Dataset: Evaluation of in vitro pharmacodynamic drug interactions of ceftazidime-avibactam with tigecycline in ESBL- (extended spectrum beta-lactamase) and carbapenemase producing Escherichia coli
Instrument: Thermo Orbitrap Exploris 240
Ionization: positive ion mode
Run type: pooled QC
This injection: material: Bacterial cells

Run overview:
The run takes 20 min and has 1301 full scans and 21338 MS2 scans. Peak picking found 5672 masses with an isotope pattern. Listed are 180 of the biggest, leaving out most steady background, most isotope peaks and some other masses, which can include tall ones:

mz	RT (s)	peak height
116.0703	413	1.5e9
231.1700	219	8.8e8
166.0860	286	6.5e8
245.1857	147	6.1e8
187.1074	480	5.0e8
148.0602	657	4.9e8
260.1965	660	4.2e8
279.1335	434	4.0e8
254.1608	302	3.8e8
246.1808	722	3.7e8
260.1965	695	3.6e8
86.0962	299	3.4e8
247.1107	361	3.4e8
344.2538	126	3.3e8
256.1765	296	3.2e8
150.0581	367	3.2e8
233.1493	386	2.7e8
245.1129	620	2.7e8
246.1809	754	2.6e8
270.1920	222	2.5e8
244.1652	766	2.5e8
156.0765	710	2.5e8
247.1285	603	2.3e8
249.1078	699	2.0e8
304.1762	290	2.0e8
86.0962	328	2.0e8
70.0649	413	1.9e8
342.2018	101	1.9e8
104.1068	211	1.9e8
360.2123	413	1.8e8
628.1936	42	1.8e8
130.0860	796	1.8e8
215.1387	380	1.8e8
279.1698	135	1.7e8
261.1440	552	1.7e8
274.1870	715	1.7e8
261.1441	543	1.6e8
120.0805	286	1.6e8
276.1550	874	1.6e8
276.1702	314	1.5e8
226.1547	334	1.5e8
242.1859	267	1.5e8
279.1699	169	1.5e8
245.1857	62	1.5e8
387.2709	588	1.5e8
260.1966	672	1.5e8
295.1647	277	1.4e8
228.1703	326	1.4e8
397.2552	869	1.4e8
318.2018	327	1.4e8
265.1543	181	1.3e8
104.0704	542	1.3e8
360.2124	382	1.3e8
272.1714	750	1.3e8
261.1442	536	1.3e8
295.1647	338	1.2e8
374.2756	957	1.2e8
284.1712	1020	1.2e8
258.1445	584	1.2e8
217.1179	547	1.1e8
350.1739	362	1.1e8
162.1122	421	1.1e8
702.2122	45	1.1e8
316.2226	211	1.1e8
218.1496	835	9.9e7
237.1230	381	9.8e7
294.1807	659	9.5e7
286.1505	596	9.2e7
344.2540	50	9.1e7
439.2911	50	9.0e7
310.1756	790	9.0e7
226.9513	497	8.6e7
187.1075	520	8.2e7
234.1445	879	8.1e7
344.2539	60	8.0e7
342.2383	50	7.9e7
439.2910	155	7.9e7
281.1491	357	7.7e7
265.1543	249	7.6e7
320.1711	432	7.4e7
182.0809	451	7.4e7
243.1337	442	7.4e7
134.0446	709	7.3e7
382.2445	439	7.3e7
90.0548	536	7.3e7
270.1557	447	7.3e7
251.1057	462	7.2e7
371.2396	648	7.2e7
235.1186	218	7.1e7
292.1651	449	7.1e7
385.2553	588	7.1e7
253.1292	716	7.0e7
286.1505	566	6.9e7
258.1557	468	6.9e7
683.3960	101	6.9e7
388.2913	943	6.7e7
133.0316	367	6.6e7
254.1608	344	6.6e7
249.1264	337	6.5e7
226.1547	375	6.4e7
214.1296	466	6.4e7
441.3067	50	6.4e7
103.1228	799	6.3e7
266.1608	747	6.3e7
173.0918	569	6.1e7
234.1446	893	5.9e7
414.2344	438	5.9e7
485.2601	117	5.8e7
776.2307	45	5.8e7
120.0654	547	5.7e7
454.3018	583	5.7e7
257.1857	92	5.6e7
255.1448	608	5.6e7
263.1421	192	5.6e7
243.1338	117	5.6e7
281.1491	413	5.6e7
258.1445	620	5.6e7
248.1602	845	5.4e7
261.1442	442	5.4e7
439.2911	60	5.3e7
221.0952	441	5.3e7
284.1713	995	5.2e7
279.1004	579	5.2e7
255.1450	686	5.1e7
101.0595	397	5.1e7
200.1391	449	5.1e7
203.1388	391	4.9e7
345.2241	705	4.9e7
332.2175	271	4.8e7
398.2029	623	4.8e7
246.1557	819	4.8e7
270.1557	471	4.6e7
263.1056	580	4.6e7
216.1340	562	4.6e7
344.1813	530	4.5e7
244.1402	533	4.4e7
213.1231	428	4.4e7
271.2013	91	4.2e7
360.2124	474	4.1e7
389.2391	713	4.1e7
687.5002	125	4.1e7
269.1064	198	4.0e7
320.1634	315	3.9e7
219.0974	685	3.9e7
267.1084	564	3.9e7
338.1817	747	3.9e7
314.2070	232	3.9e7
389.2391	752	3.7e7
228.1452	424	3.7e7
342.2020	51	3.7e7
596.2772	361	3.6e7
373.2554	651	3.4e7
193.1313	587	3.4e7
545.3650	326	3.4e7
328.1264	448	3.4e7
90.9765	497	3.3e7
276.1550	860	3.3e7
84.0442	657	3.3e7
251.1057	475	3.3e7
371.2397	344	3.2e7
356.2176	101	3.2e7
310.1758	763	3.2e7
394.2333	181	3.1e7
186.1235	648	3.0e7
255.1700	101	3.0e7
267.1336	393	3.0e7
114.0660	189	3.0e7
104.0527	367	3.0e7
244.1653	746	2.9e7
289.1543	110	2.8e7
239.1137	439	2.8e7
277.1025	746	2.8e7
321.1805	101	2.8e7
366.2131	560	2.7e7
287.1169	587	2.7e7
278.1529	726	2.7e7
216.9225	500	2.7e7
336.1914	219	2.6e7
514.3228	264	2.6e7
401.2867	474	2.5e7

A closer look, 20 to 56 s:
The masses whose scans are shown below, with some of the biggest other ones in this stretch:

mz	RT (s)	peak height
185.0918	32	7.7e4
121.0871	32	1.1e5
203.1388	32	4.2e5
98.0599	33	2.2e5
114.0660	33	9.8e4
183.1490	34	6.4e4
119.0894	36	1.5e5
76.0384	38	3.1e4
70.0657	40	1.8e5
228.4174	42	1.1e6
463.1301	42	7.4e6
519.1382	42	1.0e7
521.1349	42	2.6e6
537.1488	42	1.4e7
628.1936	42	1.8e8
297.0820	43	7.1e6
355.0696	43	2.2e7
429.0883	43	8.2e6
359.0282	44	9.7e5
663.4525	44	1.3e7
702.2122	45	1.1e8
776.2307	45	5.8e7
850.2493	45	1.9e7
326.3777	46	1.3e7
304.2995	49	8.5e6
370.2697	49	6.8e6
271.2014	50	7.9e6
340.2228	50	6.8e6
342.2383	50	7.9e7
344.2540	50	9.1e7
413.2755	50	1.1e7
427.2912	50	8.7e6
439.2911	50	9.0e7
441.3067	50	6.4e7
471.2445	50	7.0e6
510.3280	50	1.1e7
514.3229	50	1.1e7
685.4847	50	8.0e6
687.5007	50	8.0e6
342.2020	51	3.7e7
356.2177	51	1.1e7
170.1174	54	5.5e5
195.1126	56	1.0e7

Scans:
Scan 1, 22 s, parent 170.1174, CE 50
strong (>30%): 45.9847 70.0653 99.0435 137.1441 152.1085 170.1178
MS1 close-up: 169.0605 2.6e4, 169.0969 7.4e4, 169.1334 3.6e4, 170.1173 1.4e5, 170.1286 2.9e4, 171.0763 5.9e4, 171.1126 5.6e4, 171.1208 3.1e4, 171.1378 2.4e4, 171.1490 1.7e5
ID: C9H16NO2+; most likely C9H15NO2 as [M+H]+. No structure assigned.

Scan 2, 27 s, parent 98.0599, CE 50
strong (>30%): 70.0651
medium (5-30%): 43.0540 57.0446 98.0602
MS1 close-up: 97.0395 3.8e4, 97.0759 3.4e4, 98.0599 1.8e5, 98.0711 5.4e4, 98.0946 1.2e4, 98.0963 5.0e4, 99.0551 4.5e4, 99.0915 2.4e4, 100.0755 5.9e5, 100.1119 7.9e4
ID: C5H8NO+; most likely C5H7NO as [M+H]+. No structure assigned.
Fragment ions:
- m/z 98.0602 C5H8NO+ precursor
- m/z 70.0651 C4H8N+ loss of CO
- m/z 43.0540 C3H7+ loss of C2HNO
Candidates for C5H9NO2 [M+H-H2O]+, with the chance of each:
- Proline, O=C(O)C1CCCN1: 0.14
- something else: 0.86

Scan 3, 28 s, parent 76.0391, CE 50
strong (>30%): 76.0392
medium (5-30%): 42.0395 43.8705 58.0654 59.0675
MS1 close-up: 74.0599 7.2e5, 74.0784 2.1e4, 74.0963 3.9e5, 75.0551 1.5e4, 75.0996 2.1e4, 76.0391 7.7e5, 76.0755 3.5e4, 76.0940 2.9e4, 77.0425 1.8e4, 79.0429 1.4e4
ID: Tentative composition C2H6NO2+.

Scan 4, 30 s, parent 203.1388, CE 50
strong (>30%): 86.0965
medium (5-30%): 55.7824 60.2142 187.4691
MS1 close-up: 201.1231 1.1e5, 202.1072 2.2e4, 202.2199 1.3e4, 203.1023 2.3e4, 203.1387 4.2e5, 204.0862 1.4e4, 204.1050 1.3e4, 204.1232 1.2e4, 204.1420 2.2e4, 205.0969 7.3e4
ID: C9H19N2O3+; most likely C9H18N2O3 as [M+H]+. No structure assigned. Likely class: Carboxylic acids and derivatives. A better scan would help confirm this.
Fragment ions:
- m/z 86.0965 C5H12N+
Candidates for C9H18N2O3 [M+H]+, with the chance of each:
- Ala-Leu, CC(C)CC(NC(=O)C(C)N)C(=O)O: 0.33
- Ala-Ile, CCC(C)C(NC(=O)C(C)N)C(=O)O: 0.04
- Leu-ala, CC(C)CC(N)C(=O)NC(C)C(=O)O: 0.04
- something else: 0.59

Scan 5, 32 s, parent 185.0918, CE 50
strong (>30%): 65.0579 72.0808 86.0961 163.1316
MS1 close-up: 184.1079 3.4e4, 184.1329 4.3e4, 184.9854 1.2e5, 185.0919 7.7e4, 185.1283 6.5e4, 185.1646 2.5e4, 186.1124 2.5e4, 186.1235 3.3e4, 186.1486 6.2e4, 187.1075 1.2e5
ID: C8H13N2O3+; most likely C8H12N2O3 as [M+H]+. No structure assigned. The spectrum may be mixed.
Fragment ions:
- m/z 86.0961 C5H12N+ loss of C3HNO3
- m/z 72.0808 C4H10N+
Candidates for C8H12N2O3 [M+H]+, with the chance of each:
- barbital, CCC1(CC)C(=O)NC(=O)NC1=O: 0.34
- something else: 0.66

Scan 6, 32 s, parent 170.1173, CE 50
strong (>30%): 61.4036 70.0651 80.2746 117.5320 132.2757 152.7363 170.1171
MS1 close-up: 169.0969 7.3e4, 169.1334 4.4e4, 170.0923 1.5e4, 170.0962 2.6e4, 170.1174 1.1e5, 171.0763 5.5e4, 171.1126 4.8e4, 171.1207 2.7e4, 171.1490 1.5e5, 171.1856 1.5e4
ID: Composition C9H16NO2+; not identified further. A better scan would help confirm this. Much of the strong signal is not assigned to this ion.

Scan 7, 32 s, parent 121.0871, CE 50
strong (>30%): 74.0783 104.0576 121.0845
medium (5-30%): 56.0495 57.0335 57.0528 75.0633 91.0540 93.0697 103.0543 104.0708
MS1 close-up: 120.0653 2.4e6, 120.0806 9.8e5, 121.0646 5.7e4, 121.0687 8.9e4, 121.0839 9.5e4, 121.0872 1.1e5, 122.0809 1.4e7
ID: By mass alone: 93.0697 C7H9+, 91.0540 C7H7+, 56.0495 C3H6N+. Commonly read as 91.0540 (benzyl or tropylium), though other structures fit. The spectrum may be mixed.

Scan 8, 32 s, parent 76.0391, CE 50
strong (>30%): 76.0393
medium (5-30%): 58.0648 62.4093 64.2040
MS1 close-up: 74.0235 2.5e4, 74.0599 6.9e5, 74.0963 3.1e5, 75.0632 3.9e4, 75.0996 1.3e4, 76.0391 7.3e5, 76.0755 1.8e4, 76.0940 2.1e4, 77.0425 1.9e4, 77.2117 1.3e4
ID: Tentative composition C2H6NO2+. A better scan would help confirm this.

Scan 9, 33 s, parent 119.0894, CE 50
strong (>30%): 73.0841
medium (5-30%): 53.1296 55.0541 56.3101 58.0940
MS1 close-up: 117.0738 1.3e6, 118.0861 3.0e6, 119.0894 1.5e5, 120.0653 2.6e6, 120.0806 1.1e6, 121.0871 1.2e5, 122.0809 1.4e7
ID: Composition C5H12NO2+; not identified further. What was isolated is the M+1 isotope of that ion.

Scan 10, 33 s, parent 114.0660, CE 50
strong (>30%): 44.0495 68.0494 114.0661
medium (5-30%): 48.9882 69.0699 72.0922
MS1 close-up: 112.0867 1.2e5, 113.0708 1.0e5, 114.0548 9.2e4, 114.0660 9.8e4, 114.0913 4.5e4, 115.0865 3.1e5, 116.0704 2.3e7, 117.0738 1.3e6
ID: C4H8N3O+; most likely C4H7N3O as [M+H]+. No structure assigned. The spectrum may be mixed.
Fragment ions:
- m/z 114.0661 C4H8N3O+ precursor
- m/z 44.0495 C2H6N+ loss of C2H2N2O
Candidates for C4H7N3O [M+H]+, with the chance of each:
- Creatinine, CN1CC(=O)NC1=N: 0.34
- something else: 0.66

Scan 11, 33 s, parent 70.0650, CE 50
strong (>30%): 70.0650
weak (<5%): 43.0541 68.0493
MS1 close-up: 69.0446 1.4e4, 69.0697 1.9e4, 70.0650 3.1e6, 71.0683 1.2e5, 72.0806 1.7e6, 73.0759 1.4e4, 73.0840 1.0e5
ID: Composition C4H8N+; not identified further.
Fragment ions:
- m/z 70.0650 C4H8N+ precursor
- m/z 43.0541 C3H7+ loss of HCN

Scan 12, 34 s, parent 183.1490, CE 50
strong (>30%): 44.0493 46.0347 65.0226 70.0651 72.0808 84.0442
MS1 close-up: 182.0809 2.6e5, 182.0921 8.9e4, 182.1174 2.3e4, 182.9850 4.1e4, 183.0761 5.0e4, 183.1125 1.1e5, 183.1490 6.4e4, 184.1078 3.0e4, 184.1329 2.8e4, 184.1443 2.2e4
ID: C10H19N2O+; most likely C10H18N2O as [M+H]+. No structure assigned. Likely class: Carboxylic acids and derivatives. The spectrum may be mixed.
Fragment ions:
- m/z 84.0442 C4H6NO+ loss of C6H13N
- m/z 72.0808 C4H10N+
- m/z 70.0651 C4H8N+
- m/z 44.0493 C2H6N+

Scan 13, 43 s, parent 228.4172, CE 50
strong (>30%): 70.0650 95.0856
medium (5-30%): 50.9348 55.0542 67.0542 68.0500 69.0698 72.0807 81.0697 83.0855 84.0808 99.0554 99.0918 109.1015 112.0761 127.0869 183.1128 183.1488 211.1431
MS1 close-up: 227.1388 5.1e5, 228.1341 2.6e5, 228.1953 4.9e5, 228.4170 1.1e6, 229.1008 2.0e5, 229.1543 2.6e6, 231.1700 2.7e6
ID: Unassigned.

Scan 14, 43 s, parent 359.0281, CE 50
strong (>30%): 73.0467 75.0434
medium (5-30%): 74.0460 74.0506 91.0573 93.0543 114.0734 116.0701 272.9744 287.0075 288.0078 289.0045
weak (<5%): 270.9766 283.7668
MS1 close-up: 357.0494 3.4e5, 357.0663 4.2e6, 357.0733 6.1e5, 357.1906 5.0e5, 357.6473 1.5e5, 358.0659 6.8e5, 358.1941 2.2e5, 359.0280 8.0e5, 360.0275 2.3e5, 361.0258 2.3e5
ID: By mass alone: 116.0701 C5H10NO2+, 93.0543 C3H9O3+.

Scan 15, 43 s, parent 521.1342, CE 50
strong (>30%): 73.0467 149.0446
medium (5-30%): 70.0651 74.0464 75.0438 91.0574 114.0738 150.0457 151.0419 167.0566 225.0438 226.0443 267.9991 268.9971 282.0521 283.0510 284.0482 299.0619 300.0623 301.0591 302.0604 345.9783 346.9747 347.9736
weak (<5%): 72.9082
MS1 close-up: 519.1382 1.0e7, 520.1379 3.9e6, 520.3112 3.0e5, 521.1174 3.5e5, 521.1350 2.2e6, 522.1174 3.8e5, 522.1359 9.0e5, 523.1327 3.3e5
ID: By mass alone: 167.0566 C6H7N4O2+, 149.0446 C5H9O5+, 75.0438 C3H7O2+, 70.0651 C4H8N+.

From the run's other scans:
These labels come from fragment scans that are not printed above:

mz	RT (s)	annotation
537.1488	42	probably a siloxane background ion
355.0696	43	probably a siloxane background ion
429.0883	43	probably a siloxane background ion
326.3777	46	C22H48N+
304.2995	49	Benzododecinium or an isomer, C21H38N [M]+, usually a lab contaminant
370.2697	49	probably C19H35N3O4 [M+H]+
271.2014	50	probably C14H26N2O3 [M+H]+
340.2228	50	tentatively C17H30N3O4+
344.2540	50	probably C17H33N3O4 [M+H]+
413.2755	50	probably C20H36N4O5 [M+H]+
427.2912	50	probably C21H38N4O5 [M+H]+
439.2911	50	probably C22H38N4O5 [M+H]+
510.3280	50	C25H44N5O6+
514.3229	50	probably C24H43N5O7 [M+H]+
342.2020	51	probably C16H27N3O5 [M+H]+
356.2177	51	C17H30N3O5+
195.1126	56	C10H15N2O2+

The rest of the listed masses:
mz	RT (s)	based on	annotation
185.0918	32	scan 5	probably C8H12N2O3 [M+H]+ (the spectrum may be mixed)
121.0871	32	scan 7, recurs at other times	not assigned (perhaps background, or a peak's tail)
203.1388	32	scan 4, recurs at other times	probably C9H18N2O3 [M+H]+ (perhaps background, or a peak's tail)
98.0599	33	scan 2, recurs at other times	probably C5H7NO [M+H]+ (perhaps background, or a peak's tail)
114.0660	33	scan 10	probably C4H7N3O [M+H]+ (the spectrum may be mixed)
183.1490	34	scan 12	probably C10H18N2O [M+H]+ (the spectrum may be mixed)
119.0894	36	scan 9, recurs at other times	perhaps an isotope peak of C5H12NO2+ (perhaps background, or a peak's tail)
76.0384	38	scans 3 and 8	tentatively C2H6NO2+
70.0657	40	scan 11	C4H8N+
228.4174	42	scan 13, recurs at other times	not assigned (perhaps background, or a peak's tail)
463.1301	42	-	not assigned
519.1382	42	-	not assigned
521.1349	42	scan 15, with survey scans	probably an isotope peak of 519.1382
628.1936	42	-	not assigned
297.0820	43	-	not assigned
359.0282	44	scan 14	not assigned
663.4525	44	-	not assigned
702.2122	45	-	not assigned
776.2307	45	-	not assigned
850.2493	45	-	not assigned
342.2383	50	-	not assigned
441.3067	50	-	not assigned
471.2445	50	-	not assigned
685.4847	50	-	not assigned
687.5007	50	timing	probably [2M+H]+ of the molecule that gives 344.2540 (C17H33N3O4)
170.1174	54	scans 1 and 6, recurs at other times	probably C9H15NO2 [M+H]+ (perhaps background, or a peak's tail)

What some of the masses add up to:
- At 50 s, 2 masses probably come from one molecule, C17H33N3O4: 344.2540 [M+H]+ and 687.5007 [2M+H]+.